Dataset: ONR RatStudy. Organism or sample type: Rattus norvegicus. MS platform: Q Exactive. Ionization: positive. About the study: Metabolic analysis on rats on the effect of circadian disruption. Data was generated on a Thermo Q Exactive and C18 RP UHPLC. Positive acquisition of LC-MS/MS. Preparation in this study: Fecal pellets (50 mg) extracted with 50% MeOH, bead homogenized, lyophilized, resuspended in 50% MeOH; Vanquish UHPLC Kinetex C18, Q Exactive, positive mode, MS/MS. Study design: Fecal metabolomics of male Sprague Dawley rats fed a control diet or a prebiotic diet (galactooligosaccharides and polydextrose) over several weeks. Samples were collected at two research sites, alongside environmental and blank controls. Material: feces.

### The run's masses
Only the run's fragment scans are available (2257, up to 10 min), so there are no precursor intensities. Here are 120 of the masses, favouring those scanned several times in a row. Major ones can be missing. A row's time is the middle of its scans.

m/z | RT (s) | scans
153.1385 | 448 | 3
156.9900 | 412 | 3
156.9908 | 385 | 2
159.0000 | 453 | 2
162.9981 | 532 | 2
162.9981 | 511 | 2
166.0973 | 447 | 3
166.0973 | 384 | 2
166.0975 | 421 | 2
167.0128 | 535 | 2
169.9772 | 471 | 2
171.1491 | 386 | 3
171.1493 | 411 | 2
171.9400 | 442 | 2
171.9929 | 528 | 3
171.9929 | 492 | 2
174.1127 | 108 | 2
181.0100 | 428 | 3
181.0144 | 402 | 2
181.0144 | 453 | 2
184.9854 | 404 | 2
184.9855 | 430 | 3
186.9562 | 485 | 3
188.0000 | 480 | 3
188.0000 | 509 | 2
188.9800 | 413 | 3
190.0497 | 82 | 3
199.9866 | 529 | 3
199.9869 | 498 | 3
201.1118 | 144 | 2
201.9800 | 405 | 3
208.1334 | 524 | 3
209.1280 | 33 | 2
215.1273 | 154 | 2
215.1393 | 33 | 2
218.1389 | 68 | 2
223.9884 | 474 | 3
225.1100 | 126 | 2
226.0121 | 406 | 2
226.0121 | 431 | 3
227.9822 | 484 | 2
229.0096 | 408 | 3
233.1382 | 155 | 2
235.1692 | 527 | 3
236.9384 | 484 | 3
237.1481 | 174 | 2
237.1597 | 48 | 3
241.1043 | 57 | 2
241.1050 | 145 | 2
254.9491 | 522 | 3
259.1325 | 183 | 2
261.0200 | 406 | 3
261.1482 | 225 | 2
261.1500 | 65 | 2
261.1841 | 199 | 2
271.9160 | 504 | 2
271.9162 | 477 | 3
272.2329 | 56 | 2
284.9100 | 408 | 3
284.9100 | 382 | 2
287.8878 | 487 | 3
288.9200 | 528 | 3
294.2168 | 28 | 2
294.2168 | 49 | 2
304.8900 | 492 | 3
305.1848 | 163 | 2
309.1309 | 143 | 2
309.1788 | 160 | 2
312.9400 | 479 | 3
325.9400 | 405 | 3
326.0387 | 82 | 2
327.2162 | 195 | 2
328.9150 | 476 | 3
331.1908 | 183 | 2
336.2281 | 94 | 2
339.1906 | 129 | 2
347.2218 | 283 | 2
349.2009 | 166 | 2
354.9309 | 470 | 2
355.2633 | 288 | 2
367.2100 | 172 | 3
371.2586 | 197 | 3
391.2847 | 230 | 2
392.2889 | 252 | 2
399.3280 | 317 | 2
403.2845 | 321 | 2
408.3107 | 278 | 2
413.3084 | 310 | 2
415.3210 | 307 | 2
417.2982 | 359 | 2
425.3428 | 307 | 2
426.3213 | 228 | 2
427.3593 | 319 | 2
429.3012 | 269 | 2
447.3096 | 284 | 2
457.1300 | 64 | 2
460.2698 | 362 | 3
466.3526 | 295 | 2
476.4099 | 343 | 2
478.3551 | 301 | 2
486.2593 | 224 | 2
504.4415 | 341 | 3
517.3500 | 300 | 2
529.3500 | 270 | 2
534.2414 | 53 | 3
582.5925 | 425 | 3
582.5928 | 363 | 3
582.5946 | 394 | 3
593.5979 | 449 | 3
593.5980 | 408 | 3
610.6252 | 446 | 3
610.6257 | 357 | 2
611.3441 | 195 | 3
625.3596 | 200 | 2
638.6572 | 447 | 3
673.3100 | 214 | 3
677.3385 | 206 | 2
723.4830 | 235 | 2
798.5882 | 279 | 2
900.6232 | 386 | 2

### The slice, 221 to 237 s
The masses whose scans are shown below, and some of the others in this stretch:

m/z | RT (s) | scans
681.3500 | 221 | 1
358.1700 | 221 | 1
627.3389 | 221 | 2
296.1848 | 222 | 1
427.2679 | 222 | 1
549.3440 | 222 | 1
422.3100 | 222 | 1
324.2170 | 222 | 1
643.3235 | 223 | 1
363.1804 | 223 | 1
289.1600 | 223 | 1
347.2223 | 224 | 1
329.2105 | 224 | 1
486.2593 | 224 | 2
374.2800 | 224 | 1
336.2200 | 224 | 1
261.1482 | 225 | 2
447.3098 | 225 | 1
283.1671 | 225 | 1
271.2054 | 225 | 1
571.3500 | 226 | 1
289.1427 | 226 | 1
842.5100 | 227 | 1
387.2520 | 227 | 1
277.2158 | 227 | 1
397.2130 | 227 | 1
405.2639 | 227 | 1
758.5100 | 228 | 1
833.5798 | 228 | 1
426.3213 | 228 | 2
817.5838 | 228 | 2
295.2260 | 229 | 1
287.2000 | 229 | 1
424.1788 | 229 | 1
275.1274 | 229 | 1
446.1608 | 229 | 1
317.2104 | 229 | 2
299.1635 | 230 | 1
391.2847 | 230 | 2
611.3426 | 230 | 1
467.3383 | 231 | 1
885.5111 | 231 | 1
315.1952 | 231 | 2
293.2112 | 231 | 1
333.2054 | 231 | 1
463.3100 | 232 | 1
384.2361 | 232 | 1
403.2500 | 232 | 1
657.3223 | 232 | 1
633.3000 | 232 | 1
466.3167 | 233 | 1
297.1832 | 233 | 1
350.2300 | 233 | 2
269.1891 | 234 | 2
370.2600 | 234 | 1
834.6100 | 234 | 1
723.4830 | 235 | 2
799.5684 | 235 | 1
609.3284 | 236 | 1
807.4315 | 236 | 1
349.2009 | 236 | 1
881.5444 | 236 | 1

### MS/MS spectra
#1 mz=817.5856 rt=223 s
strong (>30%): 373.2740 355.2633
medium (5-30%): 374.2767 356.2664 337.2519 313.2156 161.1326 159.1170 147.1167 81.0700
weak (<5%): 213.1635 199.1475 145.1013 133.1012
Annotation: Composition C48H81O10+; not identified further.
Assigned peaks: 81.0700 C6H9+ | 133.1012 C10H13+ | 145.1013 C11H13+ | 147.1167 C11H15+ | 159.1170 C12H15+ | 161.1326 C12H17+ | 199.1475 C15H19+ | 213.1635 C16H21+ | 313.2156 C21H29O2+ | 337.2519 C24H33O+ | 355.2633 C24H35O2+ | 373.2740 C24H37O3+

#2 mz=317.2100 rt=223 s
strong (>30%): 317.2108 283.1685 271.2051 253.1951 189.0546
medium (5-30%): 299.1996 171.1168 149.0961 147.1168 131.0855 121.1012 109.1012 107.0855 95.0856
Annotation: Composition C20H29O3+; not identified further.
Assigned peaks: 95.0856 C7H11+ | 107.0855 C8H11+ | 109.1012 C8H13+ | 131.0855 C10H11+ | 147.1168 C11H15+ | 149.0961 C10H13O+ | 171.1168 C13H15+ | 189.0546 C11H9O3+ | 253.1951 C19H25+ (loss of CH2O2 + H2O) | 271.2051 C19H27O+ (loss of CH2O2) | 283.1685 C19H23O2+ | 299.1996 C20H27O2+ (loss of H2O) | 317.2108 C20H29O3+ (precursor)

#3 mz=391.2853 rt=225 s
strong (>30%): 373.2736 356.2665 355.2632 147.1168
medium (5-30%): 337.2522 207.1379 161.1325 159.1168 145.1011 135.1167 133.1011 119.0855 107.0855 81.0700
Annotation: Composition C24H39O4+; not identified further.
Assigned peaks: 81.0700 C6H9+ | 107.0855 C8H11+ | 119.0855 C9H11+ | 133.1011 C10H13+ | 135.1167 C10H15+ | 145.1011 C11H13+ | 147.1168 C11H15+ | 159.1168 C12H15+ | 161.1325 C12H17+ | 207.1379 C13H19O2+ | 337.2522 C24H33O+ (loss of 3 H2O) | 355.2632 C24H35O2+ (loss of 2 H2O) | 373.2736 C24H37O3+ (loss of H2O)

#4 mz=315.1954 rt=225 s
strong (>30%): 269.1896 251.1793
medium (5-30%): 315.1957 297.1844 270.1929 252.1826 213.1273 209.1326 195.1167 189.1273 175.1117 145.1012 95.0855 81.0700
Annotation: Composition C20H27O3+; not identified further. Class: Prenol lipids.
Assigned peaks: 81.0700 C6H9+ | 95.0855 C7H11+ | 145.1012 C11H13+ | 175.1117 C12H15O+ | 189.1273 C13H17O+ | 195.1167 C15H15+ | 209.1326 C16H17+ | 213.1273 C15H17O+ | 251.1793 C19H23+ (loss of CH2O2 + H2O) | 269.1896 C19H25O+ (loss of CH2O2) | 297.1844 C20H25O2+ (loss of H2O) | 315.1957 C20H27O3+ (precursor)

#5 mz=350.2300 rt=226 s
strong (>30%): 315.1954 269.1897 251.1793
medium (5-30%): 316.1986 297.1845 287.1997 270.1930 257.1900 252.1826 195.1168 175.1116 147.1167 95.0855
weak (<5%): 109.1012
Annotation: Likely formula C20H28O4 ([M+NH4]+, ion C20H32NO4+).
Assigned peaks: 95.0855 C7H11+ | 109.1012 C8H13+ | 147.1167 C11H15+ | 175.1116 C12H15O+ | 251.1793 C19H23+ | 257.1900 C18H25O+ (loss of C2H7NO3) | 269.1897 C19H25O+ | 287.1997 C19H27O2+ (loss of CH5NO2) | 297.1845 C20H25O2+ (loss of 2 H2O + NH3) | 315.1954 C20H27O3+ (loss of H2O + NH3)

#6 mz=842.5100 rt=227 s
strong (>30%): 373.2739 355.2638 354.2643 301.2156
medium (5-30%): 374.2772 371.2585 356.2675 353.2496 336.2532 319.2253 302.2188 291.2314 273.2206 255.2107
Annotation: Unassigned.

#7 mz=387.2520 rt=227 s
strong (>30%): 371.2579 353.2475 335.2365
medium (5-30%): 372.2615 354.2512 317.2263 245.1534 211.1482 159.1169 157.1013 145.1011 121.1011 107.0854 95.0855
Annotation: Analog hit: 3alpha,6beta,7beta,12alpha-Tetrahydroxy-5beta-cholan-24-oic Acid | CC(CCC(=O)O)C1CCC2C3C(O)C(O)C4CC(O)CCC4(C)C3CC(O)C12C | [M+H-2H2O]+ | delta -2.0157 | -H2. That gives C24H35O4+. The link is tentative.
Assigned peaks: 95.0855 C7H11+ | 107.0854 C8H11+ | 145.1011 C11H13+ | 157.1013 C12H13+ | 159.1169 C12H15+ | 211.1482 C16H19+ | 245.1534 C16H21O2+

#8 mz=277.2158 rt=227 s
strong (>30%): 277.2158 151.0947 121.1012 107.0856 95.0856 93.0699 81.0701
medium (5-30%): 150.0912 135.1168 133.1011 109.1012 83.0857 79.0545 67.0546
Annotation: Composition C18H29O2+; not identified further.
Assigned peaks: 67.0546 C5H7+ | 79.0545 C6H7+ | 81.0701 C6H9+ | 83.0857 C6H11+ | 93.0699 C7H9+ | 95.0856 C7H11+ | 107.0856 C8H11+ | 109.1012 C8H13+ | 133.1011 C10H13+ | 135.1168 C10H15+ | 277.2158 C18H29O2+ (precursor)

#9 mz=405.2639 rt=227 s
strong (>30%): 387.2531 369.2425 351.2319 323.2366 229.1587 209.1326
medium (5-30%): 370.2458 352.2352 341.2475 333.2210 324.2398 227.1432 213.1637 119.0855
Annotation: Likely formula C24H36O5 ([M+H]+, ion C24H37O5+). Class: Steroids and steroid derivatives.
Candidates for C24H36O5 [M+H]+, with the chance of each: 7beta-hydroxy-3,12-dioxo-5beta-cholan-24-oate, CC(CCC(=O)O)C1CCC2C3C(O)CC4CC(=O)CCC4(C)C3CC(=O)C12C 0.10 | other 0.90
Assigned peaks: 119.0855 C9H11+ | 209.1326 C16H17+ | 213.1637 C16H21+ | 227.1432 C16H19O+ | 229.1587 C16H21O+ | 323.2366 C23H31O+ | 333.2210 C24H29O+ | 341.2475 C23H33O2+ (loss of CH2O2 + H2O) | 351.2319 C24H31O2+ (loss of 3 H2O) | 369.2425 C24H33O3+ (loss of 2 H2O) | 387.2531 C24H35O4+ (loss of H2O)

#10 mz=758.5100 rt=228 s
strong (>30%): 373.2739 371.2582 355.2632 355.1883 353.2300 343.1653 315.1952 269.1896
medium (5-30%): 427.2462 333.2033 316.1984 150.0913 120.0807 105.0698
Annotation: By mass alone: 120.0807 C8H10N+, 105.0698 C8H9+. Possible markers: 120.0807 (phenylalanine immonium).

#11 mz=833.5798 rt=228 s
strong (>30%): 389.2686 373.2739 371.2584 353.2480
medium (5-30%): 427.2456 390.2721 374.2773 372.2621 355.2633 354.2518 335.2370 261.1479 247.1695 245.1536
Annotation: No annotation.

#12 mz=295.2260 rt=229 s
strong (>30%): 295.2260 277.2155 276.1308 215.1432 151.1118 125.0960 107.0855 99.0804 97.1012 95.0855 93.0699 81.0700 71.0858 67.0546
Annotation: Composition C18H31O3+; not identified further.
Assigned peaks: 67.0546 C5H7+ | 71.0858 C5H11+ | 81.0700 C6H9+ | 93.0699 C7H9+ | 95.0855 C7H11+ | 97.1012 C7H13+ | 99.0804 C6H11O+ | 107.0855 C8H11+ | 125.0960 C8H13O+ | 151.1118 C10H15O+ | 215.1432 C15H19O+ | 277.2155 C18H29O2+ (loss of H2O) | 295.2260 C18H31O3+ (precursor)

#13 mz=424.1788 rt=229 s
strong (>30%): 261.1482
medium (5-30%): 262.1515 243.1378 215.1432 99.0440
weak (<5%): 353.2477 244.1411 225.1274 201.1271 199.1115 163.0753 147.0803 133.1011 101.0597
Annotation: Composition C21H30NO6S+; not identified further.
Assigned peaks: 99.0440 C5H7O2+ | 133.1011 C10H13+ | 147.0803 C10H11O+ | 215.1432 C15H19O+ | 243.1378 C16H19O2+ | 261.1482 C16H21O3+

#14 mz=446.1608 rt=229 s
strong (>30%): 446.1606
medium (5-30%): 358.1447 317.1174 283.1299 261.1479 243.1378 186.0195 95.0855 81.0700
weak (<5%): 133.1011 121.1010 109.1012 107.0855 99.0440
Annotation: Composition C21H29NNaO6S+; not identified further. This ion alone may not settle the call.
Assigned peaks: 81.0700 C6H9+ | 95.0855 C7H11+ | 99.0440 C5H7O2+ | 107.0855 C8H11+ | 109.1012 C8H13+ | 133.1011 C10H13+ | 261.1479 C16H21O3+ | 283.1299 C16H20NaO3+ | 317.1174 C16H22NaO3S+ | 446.1606 C21H29NNaO6S+ (precursor)

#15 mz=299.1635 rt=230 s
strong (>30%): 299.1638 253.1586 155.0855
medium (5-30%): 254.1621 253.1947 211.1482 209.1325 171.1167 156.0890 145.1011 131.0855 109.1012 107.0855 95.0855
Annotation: Composition C19H23O3+; not identified further.
Candidates for C19H22O3 [M+H]+, with the chance of each: CC(=O)c1ccc2c(c1)C1C(=O)OCC3(C)CCCC2(C)C13 0.07 | CC(C)c1ccc2c(c1)C(=O)CC1C3(C)CCCC21OC3=O 0.04 | other 0.89
Assigned peaks: 95.0855 C7H11+ | 107.0855 C8H11+ | 109.1012 C8H13+ | 131.0855 C10H11+ | 145.1011 C11H13+ | 155.0855 C12H11+ | 171.1167 C13H15+ | 209.1325 C16H17+ (loss of C3H6O3) | 211.1482 C16H19+ (loss of C3H4O3) | 253.1586 C18H21O+ (loss of CH2O2) | 299.1638 C19H23O3+ (precursor)

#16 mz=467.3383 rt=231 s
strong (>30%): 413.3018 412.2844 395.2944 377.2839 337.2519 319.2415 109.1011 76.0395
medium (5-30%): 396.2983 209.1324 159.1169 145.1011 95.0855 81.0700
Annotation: Likely formula C27H46O6 ([M+H]+, ion C27H47O6+). Class: Steroids and steroid derivatives. A better scan would help confirm this.
Assigned peaks: 81.0700 C6H9+ | 95.0855 C7H11+ | 109.1011 C8H13+ | 145.1011 C11H13+ | 159.1169 C12H15+ | 209.1324 C16H17+ | 319.2415 C24H31+ | 337.2519 C24H33O+ | 377.2839 C27H37O+ | 395.2944 C27H39O2+ | 412.2844 C23H40O6+•

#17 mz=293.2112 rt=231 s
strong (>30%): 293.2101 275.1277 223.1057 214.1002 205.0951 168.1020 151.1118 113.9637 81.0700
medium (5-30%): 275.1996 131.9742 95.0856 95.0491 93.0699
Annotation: Ion formula probably C18H29O3+.
Assigned peaks: 81.0700 C6H9+ | 93.0699 C7H9+ | 95.0491 C6H7O+ | 95.0856 C7H11+ | 151.1118 C10H15O+ | 275.1996 C18H27O2+ (loss of H2O) | 293.2101 C18H29O3+ (precursor)

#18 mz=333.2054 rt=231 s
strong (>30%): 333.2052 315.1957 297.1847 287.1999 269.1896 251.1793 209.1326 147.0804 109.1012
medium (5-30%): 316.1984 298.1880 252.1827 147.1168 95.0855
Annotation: Composition C20H29O4+; not identified further.
Assigned peaks: 95.0855 C7H11+ | 109.1012 C8H13+ | 147.0804 C10H11O+ | 147.1168 C11H15+ | 251.1793 C19H23+ | 269.1896 C19H25O+ (loss of CH2O2 + H2O) | 287.1999 C19H27O2+ (loss of CH2O2) | 297.1847 C20H25O2+ (loss of 2 H2O) | 315.1957 C20H27O3+ (loss of H2O) | 333.2052 C20H29O4+ (precursor)

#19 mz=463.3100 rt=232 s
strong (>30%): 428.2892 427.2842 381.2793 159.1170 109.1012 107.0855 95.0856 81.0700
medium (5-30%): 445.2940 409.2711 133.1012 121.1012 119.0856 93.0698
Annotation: By mass alone: 159.1170 C12H15+, 133.1012 C10H13+, 119.0856 C9H11+, 109.1012 C8H13+, 107.0855 C8H11+, 95.0856 C7H11+, 93.0698 C7H9+, 81.0700 C6H9+.

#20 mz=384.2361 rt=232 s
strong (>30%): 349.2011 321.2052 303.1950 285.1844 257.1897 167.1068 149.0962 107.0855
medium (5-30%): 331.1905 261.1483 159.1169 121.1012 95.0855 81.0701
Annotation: Likely formula C20H30O6 ([M+NH4]+, ion C20H34NO6+).
Assigned peaks: 81.0701 C6H9+ | 95.0855 C7H11+ | 107.0855 C8H11+ | 149.0962 C10H13O+ | 159.1169 C12H15+ | 167.1068 C10H15O2+ | 257.1897 C18H25O+ | 285.1844 C19H25O2+ | 303.1950 C19H27O3+ | 321.2052 C19H29O4+ (loss of CH5NO2) | 331.1905 C20H27O4+ (loss of 2 H2O + NH3) | 349.2011 C20H29O5+ (loss of H2O + NH3)

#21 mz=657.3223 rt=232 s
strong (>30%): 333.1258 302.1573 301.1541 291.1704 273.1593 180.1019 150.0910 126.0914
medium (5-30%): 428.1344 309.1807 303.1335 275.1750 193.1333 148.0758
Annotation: Unassigned.

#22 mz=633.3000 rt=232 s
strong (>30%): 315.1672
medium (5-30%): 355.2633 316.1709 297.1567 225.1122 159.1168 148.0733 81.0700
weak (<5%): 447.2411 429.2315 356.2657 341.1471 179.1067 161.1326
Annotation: By mass alone: 159.1168 C12H15+, 81.0700 C6H9+.

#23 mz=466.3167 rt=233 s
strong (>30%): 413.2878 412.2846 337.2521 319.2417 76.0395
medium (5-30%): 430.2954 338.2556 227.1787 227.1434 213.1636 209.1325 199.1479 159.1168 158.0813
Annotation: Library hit: glycocholic acid; C26H43NO6; [M+H]+; C1(C(C)CCC(=O)NCC(=O)O)CCC2C3C(O)CC4CC(O)CCC4(C)C3CC(O)C12C.
Assigned peaks: 76.0395 C2H6NO2+ | 158.0813 C7H12NO3+ (piece *C(C)CCC(=O)NCC(=O)O) | 159.1168 C12H15+ | 199.1479 C15H19+ | 209.1325 C16H17+ | 213.1636 C16H21+ | 227.1434 C16H19O+ | 227.1787 C17H23+ | 319.2417 C24H31+ | 337.2521 C24H33O+ | 412.2846 C26H38NO3+ (loss of 3 H2O) | 430.2954 C26H40NO4+ (loss of 2 H2O)

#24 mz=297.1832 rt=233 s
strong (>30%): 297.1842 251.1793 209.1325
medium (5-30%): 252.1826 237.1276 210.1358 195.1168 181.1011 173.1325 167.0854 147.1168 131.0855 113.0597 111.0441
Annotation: Elutes with scan 5, and together they fit one molecule, C20H28O4, as [M+NH4]+ there and [M+H-2H2O]+ here. So this ion is probably C20H25O2+.
Candidates for C20H24O2 [M+H]+, with the chance of each: CC(C)c1ccc2c(c1)CCC1C3=C(CCC21C)C(=O)OC3 0.44 | other 0.56
Assigned peaks: 111.0441 C6H7O2+ | 113.0597 C6H9O2+ | 131.0855 C10H11+ | 147.1168 C11H15+ | 167.0854 C13H11+ | 173.1325 C13H17+ | 181.1011 C14H13+ | 195.1168 C15H15+ | 209.1325 C16H17+ (loss of C4H8O2) | 237.1276 C17H17O+ (loss of C3H8O) | 251.1793 C19H23+ (loss of CH2O2) | 297.1842 C20H25O2+ (precursor)

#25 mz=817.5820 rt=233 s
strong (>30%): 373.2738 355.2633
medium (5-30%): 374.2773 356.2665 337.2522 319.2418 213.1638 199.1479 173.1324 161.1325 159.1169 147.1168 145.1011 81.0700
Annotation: Composition C48H81O10+; not identified further.
Assigned peaks: 81.0700 C6H9+ | 145.1011 C11H13+ | 147.1168 C11H15+ | 159.1169 C12H15+ | 161.1325 C12H17+ | 173.1324 C13H17+ | 199.1479 C15H19+ | 213.1638 C16H21+ | 319.2418 C24H31+ | 337.2522 C24H33O+ | 355.2633 C24H35O2+ | 373.2738 C24H37O3+

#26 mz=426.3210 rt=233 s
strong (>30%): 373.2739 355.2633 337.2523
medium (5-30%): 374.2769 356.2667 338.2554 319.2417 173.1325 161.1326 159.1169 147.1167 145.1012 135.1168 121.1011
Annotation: Formula C24H40O5, ion [M+NH4]+. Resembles cholic acid (CC(CCC(=O)O)C1CCC2C3C(O)CC4CC(O)CCC4(C)C3CC(O)C12C) but not peak for peak; possibly an isomer.
Assigned peaks: 135.1168 C10H15+ | 145.1012 C11H13+ | 147.1167 C11H15+ | 159.1169 C12H15+ | 161.1326 C12H17+ | 173.1325 C13H17+ | 337.2523 C24H33O+ | 355.2633 C24H35O2+ | 373.2739 C24H37O3+ (loss of 2 H2O + NH3)

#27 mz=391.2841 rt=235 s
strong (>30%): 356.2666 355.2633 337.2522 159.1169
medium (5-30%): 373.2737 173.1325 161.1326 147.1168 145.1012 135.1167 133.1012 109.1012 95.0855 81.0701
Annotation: Elutes with scan 26, and the two masses fit one molecule, C24H40O5, as [M+NH4]+ there and [M+H-H2O]+ here. The ion is then C24H39O4+.
Candidates for C24H38O4 [M+H]+, with the chance of each: 3beta,6beta-Dihydroxychol-4-en-24-oic Acid, CC(CCC(=O)O)C1CCC2C3CC(O)C4=CC(O)CCC4(C)C3CCC12C 0.06 | 3beta,7beta-Dihydroxychol-5-en-24-oic Acid, CC(CCC(=O)O)C1CCC2C3C(O)C=C4CC(O)CCC4(C)C3CCC12C 0.06 | other 0.88
Assigned peaks: 81.0701 C6H9+ | 95.0855 C7H11+ | 109.1012 C8H13+ | 133.1012 C10H13+ | 135.1167 C10H15+ | 145.1012 C11H13+ | 147.1168 C11H15+ | 159.1169 C12H15+ | 161.1326 C12H17+ | 173.1325 C13H17+ | 337.2522 C24H33O+ (loss of 3 H2O) | 355.2633 C24H35O2+ (loss of 2 H2O) | 373.2737 C24H37O3+ (loss of H2O)

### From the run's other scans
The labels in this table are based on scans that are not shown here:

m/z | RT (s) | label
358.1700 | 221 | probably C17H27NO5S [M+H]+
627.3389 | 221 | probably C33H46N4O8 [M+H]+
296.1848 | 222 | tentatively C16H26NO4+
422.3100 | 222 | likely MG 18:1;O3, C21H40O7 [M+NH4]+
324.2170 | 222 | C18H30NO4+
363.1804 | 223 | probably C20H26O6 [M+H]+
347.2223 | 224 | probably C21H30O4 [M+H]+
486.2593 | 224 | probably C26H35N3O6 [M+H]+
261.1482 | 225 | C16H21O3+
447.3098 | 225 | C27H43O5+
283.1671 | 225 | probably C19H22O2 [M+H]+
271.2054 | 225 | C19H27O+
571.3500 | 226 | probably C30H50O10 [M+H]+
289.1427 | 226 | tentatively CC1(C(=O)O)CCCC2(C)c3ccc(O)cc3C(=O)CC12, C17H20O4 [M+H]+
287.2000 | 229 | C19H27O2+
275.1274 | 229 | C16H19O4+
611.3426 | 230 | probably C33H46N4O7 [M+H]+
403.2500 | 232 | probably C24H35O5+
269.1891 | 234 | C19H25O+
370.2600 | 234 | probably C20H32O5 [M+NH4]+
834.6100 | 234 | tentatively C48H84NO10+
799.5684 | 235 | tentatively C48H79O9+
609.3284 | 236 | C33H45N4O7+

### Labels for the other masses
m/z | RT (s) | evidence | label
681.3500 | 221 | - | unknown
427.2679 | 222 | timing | probably [M+Na]+ of the molecule that gives 422.3100 (likely MG 18:1;O3)
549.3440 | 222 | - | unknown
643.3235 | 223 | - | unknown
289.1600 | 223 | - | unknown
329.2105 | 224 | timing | probably [M+H-H2O]+ of the molecule that gives 347.2223 (C21H30O4)
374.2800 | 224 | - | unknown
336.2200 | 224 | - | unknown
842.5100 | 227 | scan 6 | unknown
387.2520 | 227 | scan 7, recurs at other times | C24H35O4+ (perhaps background, or a peak's tail)
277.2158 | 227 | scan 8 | C18H29O2+
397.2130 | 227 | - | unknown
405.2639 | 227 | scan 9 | probably C24H36O5 [M+H]+
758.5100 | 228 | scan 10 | unknown
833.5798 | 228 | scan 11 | unknown
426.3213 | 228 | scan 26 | tentatively cholic acid or an isomer, C24H40O5 [M+NH4]+
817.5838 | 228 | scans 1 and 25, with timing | probably [2M+H]+ of the molecule that gives 426.3213 (tentatively cholic acid or an isomer)
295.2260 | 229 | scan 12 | C18H31O3+
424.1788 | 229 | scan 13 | C21H30NO6S+
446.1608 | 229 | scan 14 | probably C21H29NNaO6S+
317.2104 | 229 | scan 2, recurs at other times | C20H29O3+ (perhaps background, or a peak's tail)
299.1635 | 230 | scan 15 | C19H23O3+
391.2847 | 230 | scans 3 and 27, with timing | probably [M+H-H2O]+ of the molecule that gives 426.3213 (tentatively cholic acid or an isomer)
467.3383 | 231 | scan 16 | probably C27H46O6 [M+H]+
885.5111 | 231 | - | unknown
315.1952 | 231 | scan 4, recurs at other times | C20H27O3+ (perhaps background, or a peak's tail)
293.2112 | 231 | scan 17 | tentatively C18H29O3+
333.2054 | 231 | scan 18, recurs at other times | C20H29O4+ (perhaps background, or a peak's tail)
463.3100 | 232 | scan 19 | unknown
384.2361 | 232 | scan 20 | probably C20H30O6 [M+NH4]+
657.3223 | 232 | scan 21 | unknown
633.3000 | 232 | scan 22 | unknown
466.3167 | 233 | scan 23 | putatively glycocholic acid, C26H43NO6 [M+H]+
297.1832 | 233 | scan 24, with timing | probably [M+H-2H2O]+ of the molecule that gives 350.2300 (C20H28O4)
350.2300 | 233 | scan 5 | probably C20H28O4 [M+NH4]+
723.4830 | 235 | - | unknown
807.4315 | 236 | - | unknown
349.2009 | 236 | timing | probably [M+H-H2O]+ of the molecule that gives 384.2361 (C20H30O6)
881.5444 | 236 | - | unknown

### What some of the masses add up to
- At 222 s, 2 masses probably come from one molecule, likely MG 18:1;O3 (C21H40O7): 422.3100 [M+NH4]+ and 427.2679 [M+Na]+.
- At 224 s, 2 masses probably come from one molecule, C21H30O4: 347.2223 [M+H]+ and 329.2105 [M+H-H2O]+.
- At 228 s, 3 masses probably come from one molecule, tentatively cholic acid or an isomer (C24H40O5): 426.3213 [M+NH4]+, 391.2847 [M+H-H2O]+ and 817.5838 [2M+H]+.
- At 232 s, 2 masses probably come from one molecule, C20H30O6: 384.2361 [M+NH4]+ and 349.2009 [M+H-H2O]+.
- At 233 s, 2 masses probably come from one molecule, C20H28O4: 350.2300 [M+NH4]+ and 297.1832 [M+H-2H2O]+.